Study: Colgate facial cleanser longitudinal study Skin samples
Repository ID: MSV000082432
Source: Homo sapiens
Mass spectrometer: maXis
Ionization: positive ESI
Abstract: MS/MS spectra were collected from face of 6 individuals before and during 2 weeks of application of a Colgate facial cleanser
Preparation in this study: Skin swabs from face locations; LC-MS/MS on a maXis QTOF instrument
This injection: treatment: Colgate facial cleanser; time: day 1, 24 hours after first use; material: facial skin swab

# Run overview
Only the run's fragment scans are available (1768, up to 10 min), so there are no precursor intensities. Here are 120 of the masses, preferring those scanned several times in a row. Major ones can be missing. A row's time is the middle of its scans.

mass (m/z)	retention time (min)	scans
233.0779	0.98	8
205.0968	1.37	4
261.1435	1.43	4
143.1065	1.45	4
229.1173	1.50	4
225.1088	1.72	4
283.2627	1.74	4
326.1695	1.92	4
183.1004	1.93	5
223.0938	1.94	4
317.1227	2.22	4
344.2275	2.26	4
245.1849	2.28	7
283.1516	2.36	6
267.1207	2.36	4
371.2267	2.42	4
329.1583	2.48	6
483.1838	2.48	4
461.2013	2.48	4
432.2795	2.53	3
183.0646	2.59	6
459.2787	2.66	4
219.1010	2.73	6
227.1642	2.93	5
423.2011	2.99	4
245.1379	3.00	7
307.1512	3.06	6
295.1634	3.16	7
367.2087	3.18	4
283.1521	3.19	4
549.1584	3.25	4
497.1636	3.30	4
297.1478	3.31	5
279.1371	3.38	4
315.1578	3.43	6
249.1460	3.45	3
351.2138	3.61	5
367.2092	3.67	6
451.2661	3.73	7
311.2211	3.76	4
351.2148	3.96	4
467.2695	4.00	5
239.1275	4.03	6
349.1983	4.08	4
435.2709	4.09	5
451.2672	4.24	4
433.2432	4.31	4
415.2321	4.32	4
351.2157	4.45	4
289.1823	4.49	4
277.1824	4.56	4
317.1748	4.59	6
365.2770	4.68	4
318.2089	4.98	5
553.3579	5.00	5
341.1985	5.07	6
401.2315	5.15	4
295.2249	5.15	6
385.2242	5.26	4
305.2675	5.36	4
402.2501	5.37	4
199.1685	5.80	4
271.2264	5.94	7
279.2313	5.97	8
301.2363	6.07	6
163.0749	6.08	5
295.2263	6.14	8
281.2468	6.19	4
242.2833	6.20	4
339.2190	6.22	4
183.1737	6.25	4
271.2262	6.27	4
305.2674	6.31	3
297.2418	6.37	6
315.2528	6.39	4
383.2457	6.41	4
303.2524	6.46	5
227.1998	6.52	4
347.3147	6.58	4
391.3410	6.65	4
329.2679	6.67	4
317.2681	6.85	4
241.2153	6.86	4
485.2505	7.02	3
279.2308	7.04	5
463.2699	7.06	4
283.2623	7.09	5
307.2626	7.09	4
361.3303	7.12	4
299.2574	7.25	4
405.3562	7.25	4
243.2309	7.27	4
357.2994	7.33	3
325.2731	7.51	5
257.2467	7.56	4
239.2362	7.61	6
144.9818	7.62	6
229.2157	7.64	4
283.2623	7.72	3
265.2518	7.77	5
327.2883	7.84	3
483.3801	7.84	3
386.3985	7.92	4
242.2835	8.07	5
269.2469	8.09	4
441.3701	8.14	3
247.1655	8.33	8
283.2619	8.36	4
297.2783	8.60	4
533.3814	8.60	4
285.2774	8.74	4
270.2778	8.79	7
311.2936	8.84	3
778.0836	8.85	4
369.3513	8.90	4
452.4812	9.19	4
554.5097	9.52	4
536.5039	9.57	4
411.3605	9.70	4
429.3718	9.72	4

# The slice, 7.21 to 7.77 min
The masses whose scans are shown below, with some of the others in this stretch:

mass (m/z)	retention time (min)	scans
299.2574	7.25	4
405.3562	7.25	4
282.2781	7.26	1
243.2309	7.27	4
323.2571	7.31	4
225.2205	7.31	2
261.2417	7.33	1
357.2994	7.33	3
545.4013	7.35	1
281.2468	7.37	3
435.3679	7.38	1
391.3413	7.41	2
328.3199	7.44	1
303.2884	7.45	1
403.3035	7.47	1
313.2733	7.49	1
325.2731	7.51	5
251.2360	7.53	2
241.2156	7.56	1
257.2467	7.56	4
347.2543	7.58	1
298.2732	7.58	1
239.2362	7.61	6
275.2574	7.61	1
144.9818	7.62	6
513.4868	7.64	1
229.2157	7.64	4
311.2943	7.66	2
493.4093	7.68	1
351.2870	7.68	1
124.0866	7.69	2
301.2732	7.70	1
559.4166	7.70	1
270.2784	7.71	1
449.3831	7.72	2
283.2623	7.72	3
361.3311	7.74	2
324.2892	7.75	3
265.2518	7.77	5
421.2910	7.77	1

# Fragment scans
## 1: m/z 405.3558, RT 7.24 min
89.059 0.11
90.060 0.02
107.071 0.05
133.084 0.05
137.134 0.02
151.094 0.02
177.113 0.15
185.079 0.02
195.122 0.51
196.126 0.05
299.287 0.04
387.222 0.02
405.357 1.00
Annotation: C23H49O5+; most likely C23H48O5 as [M+H]+. No structure assigned. A better scan would help confirm this.
Assigned peaks:
- 107.071 = C4H11O3+
- 195.122 = C8H19O5+
- 405.357 = C23H49O5+ (precursor)
Candidates for C23H48O5 [M+H]+, with the chance of each:
- 0.30 2-[2-[2-(2-pentadecoxyethoxy)ethoxy]ethoxy]ethanol, CCCCCCCCCCCCCCCOCCOCCOCCOCCO
- 0.03 2-[2-[2-(2-pentadecan-8-yloxyethoxy)ethoxy]ethoxy]ethanol, CCCCCCCC(CCCCCCC)OCCOCCOCCOCCO
- 0.67 other

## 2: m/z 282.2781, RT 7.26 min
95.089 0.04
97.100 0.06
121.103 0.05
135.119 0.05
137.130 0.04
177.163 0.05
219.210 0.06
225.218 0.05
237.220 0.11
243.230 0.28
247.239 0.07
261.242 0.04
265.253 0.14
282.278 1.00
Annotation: The ion is C18H36NO+. A better scan would help confirm this.

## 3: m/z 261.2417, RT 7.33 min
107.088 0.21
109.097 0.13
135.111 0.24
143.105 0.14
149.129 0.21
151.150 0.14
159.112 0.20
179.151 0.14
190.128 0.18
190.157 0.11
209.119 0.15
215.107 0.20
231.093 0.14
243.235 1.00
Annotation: Tentative composition C15H33O3+. A better scan would help confirm this. Some main peaks are unassigned, so the spectrum may be mixed.

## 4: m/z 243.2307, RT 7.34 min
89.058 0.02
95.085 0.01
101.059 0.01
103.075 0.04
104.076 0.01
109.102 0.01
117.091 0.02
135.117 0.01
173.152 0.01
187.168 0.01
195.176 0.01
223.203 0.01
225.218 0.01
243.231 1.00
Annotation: C15H31O2+; most likely C15H30O2 as [M+H]+. No structure assigned.
Assigned peaks:
- 95.085 = C7H11+
- 101.059 = C5H9O2+
- 103.075 = C5H11O2+
- 109.102 = C8H13+
- 117.091 = C6H13O2+
- 187.168 = C11H23O2+ (loss of C4H8)
- 243.231 = C15H31O2+ (precursor)
Candidates for C15H30O2 [M+H]+, with the chance of each:
- 0.21 Pentadecanoic acid, CCCCCCCCCCCCCCC(=O)O
- 0.06 Methyl tetradecanoate, CCCCCCCCCCCCCC(=O)OC
- 0.73 other

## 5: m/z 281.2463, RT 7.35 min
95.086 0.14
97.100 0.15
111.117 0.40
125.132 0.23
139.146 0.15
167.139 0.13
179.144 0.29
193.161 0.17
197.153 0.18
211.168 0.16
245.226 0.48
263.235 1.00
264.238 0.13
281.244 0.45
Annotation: The ion is C18H33O2+. A better scan would help confirm this.
Assigned peaks:
- 95.086 = C7H11+
- 97.100 = C7H13+
- 111.117 = C8H15+
- 125.132 = C9H17+
- 179.144 = C12H19O+
- 197.153 = C12H21O2+ (loss of C6H12)
- 211.168 = C13H23O2+ (loss of C5H10)
- 245.226 = C18H29+ (loss of 2 H2O)
- 263.235 = C18H31O+ (loss of H2O)
- 281.244 = C18H33O2+ (precursor)

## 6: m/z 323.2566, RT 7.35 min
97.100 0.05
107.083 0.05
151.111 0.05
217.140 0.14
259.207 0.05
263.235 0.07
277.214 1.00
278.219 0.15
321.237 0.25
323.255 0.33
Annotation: C20H35O3+; most likely C20H34O3 as [M+H]+. No structure assigned.
Assigned peaks:
- 97.100 = C7H13+
- 151.111 = C10H15O+
- 259.207 = C18H27O+
- 263.235 = C18H31O+ (loss of C2H4O2)
- 277.214 = C18H29O2+ (loss of C2H6O)
- 323.255 = C20H35O3+ (precursor)

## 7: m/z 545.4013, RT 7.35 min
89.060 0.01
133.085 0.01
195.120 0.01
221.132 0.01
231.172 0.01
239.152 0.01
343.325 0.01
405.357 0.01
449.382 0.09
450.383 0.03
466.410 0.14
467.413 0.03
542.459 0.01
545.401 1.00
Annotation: Tentative composition C28H58NaO8+. Another ion of the same compound would help confirm this.

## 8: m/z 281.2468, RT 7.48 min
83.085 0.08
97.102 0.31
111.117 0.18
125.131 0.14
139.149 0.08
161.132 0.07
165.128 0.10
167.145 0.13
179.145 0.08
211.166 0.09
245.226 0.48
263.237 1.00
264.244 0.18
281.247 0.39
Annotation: C18H33O2+; most likely C18H32O2 as [M+H]+. No structure assigned. Class: Fatty Acyls.
Assigned peaks:
- 83.085 = C6H11+
- 97.102 = C7H13+
- 111.117 = C8H15+
- 125.131 = C9H17+
- 139.149 = C10H19+
- 165.128 = C11H17O+
- 245.226 = C18H29+ (loss of 2 H2O)
- 263.237 = C18H31O+ (loss of H2O)
- 281.247 = C18H33O2+ (precursor)

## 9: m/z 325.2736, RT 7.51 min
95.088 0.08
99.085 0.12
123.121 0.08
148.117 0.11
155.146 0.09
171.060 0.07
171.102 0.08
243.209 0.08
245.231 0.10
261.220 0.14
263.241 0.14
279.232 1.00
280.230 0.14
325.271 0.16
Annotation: C20H37O3+; most likely C20H36O3 as [M+H]+. No structure assigned.
Assigned peaks:
- 171.102 = C9H15O3+
- 243.209 = C18H27+
- 261.220 = C18H29O+
- 279.232 = C18H31O2+ (loss of C2H6O)
- 325.271 = C20H37O3+ (precursor)

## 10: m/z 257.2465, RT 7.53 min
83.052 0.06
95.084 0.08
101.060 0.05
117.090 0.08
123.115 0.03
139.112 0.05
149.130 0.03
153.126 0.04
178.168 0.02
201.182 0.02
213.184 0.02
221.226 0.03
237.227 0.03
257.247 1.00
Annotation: The ion is C16H33O2+.

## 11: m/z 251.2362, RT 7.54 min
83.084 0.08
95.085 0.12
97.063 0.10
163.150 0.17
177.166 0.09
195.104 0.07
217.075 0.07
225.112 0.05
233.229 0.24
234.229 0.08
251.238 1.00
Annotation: C17H31O+; most likely C17H30O as [M+H]+. No structure assigned.

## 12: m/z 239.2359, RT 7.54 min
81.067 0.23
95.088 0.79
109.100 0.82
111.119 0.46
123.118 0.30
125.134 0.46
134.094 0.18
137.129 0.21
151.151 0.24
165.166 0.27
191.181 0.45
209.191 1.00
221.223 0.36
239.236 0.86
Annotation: C16H31O+; most likely C16H30O as [M+H]+. No structure assigned. Some main peaks are unassigned, so the spectrum may be mixed.

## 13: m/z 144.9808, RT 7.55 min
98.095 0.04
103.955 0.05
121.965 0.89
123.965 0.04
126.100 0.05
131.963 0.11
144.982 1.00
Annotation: Reads as inorganic or metal-containing ion.

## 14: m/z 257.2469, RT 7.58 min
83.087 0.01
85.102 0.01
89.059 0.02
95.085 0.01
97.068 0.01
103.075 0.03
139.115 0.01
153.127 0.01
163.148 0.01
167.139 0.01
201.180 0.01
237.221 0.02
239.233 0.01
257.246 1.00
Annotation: The ion is C16H33O2+.

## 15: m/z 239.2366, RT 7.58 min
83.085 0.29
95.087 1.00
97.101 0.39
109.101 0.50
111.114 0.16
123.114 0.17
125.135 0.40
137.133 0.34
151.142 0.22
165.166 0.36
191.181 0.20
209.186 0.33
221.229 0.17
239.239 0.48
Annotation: C16H31O+; most likely C16H30O as [M+H]+. No structure assigned.

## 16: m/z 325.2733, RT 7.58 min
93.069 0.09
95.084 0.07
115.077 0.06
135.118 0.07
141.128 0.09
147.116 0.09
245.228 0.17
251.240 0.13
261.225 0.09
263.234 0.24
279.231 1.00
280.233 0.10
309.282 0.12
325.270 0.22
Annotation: C20H37O3+; most likely C20H36O3 as [M+H]+. No structure assigned.
Assigned peaks:
- 93.069 = C7H9+
- 135.118 = C10H15+
- 141.128 = C9H17O+
- 147.116 = C11H15+
- 245.228 = C18H29+
- 279.231 = C18H31O2+ (loss of C2H6O)
- 325.270 = C20H37O3+ (precursor)

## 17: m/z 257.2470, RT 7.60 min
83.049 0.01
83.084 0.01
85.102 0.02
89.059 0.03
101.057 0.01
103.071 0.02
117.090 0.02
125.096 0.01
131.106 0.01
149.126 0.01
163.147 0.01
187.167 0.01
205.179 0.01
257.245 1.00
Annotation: C16H33O2+; most likely C16H32O2 as [M+H]+. No structure assigned.

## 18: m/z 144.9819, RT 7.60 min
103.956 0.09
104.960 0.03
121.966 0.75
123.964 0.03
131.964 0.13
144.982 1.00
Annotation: Tentative composition C2H7ClO3P+. A better scan would help confirm this.

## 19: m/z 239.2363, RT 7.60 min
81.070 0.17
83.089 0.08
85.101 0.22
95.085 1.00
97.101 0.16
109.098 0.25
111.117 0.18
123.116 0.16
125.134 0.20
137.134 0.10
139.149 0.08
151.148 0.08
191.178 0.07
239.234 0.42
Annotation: Elutes with scan 17, and the two masses fit one molecule, C16H32O2, as [M+H]+ there and [M+H-H2O]+ here. [M+H-H2O]+ of C16H32O2; a weak lead is Palmitic acid, CCCCCCCCCCCCCCCC(=O)O or something close to it.
Assigned peaks:
- 81.070 = C6H9+
- 85.101 = C6H13+
- 95.085 = C7H11+
- 97.101 = C7H13+
- 111.117 = C8H15+
- 123.116 = C9H15+
- 139.149 = C10H19+
- 151.148 = C11H19+ (loss of C5H12O)
- 191.178 = C14H23+
- 239.234 = C16H31O+ (precursor)

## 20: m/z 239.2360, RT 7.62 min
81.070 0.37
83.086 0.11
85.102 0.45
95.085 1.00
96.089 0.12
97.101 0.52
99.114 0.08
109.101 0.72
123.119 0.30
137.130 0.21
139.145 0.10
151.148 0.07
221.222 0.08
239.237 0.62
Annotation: Appears at about the same time as scan 17, and the two masses fit one molecule, C16H32O2, as [M+H]+ there and [M+H-H2O]+ here. The ion is then C16H31O+.
Assigned peaks:
- 81.070 = C6H9+
- 83.086 = C6H11+
- 85.102 = C6H13+
- 95.085 = C7H11+
- 97.101 = C7H13+
- 109.101 = C8H13+
- 151.148 = C11H19+ (loss of C5H12O)
- 239.237 = C16H31O+ (precursor)

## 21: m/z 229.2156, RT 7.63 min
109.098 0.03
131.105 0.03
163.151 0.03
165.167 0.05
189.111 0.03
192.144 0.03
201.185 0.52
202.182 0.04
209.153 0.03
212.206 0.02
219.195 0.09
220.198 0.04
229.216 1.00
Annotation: [M+H]+ of C14H28O2; a weak lead is Ethyl dodecanoate, CCCCCCCCCCCC(=O)OCC or something close to it. A better scan would help confirm this.
Assigned peaks:
- 201.185 = C12H25O2+ (loss of C2H4)
- 229.216 = C14H29O2+ (precursor)
Candidates for C14H28O2 [M+H]+, with the chance of each:
- 0.35 Ethyl dodecanoate, CCCCCCCCCCCC(=O)OCC
- 0.65 other

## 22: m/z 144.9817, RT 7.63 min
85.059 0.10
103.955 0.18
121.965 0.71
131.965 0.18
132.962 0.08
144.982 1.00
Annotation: Reads as inorganic or metal-containing ion.

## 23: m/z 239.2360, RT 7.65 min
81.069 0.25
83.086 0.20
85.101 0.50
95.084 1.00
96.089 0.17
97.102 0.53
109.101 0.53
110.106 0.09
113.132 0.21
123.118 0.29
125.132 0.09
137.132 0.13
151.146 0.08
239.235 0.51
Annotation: Elutes with scan 17, and the two masses fit one molecule, C16H32O2, as [M+H]+ there and [M+H-H2O]+ here. The ion is then C16H31O+.
Assigned peaks:
- 81.069 = C6H9+
- 83.086 = C6H11+
- 85.101 = C6H13+
- 95.084 = C7H11+
- 97.102 = C7H13+
- 109.101 = C8H13+
- 113.132 = C8H17+
- 123.118 = C9H15+
- 125.132 = C9H17+
- 137.132 = C10H17+
- 239.235 = C16H31O+ (precursor)

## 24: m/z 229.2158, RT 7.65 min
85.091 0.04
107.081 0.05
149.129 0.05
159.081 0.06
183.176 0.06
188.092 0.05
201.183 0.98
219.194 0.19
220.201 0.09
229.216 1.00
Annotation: C14H29O2+; most likely C14H28O2 as [M+H]+. No structure assigned. A better scan would help confirm this.
Assigned peaks:
- 201.183 = C12H25O2+ (loss of C2H4)
- 229.216 = C14H29O2+ (precursor)
Candidates for C14H28O2 [M+H]+, with the chance of each:
- 0.46 Ethyl dodecanoate, CCCCCCCCCCCC(=O)OCC
- 0.54 other

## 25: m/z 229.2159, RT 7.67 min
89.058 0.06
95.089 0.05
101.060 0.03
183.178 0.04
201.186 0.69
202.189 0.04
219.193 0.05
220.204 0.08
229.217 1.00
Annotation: [M+H]+ of C14H28O2; a weak lead is Ethyl dodecanoate, CCCCCCCCCCCC(=O)OCC or something close to it. Class: Fatty Acyls. A better scan would help confirm this.
Assigned peaks:
- 101.060 = C5H9O2+
- 201.186 = C12H25O2+ (loss of C2H4)
- 229.217 = C14H29O2+ (precursor)

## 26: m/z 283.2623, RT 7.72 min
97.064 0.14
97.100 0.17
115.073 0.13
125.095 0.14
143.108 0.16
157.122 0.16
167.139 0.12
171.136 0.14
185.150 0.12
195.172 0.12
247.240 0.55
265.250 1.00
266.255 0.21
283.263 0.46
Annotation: The ion is C18H35O2+.
Assigned peaks:
- 97.064 = C6H9O+
- 97.100 = C7H13+
- 125.095 = C8H13O+
- 157.122 = C9H17O2+
- 171.136 = C10H19O2+
- 247.240 = C18H31+ (loss of 2 H2O)
- 265.250 = C18H33O+ (loss of H2O)
- 283.263 = C18H35O2+ (precursor)

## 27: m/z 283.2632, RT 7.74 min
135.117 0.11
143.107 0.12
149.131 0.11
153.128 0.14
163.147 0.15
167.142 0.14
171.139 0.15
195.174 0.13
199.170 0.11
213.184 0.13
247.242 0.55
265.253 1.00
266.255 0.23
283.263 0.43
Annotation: The ion is C18H35O2+.
Assigned peaks:
- 135.117 = C10H15+
- 143.107 = C8H15O2+
- 149.131 = C11H17+
- 153.128 = C10H17O+
- 167.142 = C11H19O+
- 171.139 = C10H19O2+
- 195.174 = C13H23O+ (loss of C5H12O)
- 199.170 = C12H23O2+ (loss of C6H12)
- 213.184 = C13H25O2+ (loss of C5H10)
- 247.242 = C18H31+ (loss of 2 H2O)
- 265.253 = C18H33O+ (loss of H2O)
- 283.263 = C18H35O2+ (precursor)

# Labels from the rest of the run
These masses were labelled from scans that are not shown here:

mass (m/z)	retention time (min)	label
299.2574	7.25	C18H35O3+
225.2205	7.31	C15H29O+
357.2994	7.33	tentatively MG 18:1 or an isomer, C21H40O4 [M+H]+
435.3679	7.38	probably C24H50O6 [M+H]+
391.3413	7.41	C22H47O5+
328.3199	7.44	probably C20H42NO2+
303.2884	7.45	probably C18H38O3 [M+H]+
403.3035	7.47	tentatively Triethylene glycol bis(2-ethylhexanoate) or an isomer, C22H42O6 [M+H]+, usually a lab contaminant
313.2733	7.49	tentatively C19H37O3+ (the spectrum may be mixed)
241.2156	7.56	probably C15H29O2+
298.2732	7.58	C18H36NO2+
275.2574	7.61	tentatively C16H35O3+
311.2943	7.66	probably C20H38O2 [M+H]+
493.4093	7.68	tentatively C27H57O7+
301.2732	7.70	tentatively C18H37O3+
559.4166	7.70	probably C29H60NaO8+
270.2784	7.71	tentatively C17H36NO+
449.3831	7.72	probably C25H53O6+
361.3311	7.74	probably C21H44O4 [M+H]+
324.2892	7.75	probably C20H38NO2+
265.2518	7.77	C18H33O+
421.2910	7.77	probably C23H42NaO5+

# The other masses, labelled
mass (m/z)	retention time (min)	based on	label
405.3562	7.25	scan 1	probably C23H48O5 [M+H]+
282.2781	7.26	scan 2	probably C18H36NO+
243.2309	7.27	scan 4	probably C15H30O2 [M+H]+
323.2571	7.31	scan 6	probably C20H34O3 [M+H]+
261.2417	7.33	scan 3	tentatively C15H33O3+ (the spectrum may be mixed)
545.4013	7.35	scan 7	tentatively C28H58NaO8+
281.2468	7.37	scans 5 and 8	probably C18H32O2 [M+H]+
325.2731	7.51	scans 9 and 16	probably C20H36O3 [M+H]+
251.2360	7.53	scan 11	probably C17H30O [M+H]+
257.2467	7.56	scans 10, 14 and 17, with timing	probably [M+H]+ of the molecule that gives 239.2362 (tentatively Palmitic acid or an isomer)
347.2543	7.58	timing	probably [M+Na]+ of the molecule that gives 325.2731 (C20H36O3)
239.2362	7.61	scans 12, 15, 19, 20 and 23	tentatively Palmitic acid or an isomer, C16H32O2 [M+H-H2O]+
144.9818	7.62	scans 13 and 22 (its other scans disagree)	probably an inorganic or metal-containing ion
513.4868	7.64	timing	probably [2M+H]+ of the molecule that gives 239.2362 (tentatively Palmitic acid or an isomer)
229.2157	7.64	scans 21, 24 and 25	tentatively Ethyl dodecanoate or an isomer, C14H28O2 [M+H]+
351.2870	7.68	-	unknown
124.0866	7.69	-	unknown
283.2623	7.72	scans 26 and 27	C18H35O2+

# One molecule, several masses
- At 7.51 min, 2 masses probably come from one molecule, C20H36O3: 325.2731 [M+H]+ and 347.2543 [M+Na]+.
- At 7.61 min, 3 masses probably come from one molecule, tentatively Palmitic acid or an isomer (C16H32O2): 239.2362 [M+H-H2O]+, 257.2467 [M+H]+ and 513.4868 [2M+H]+.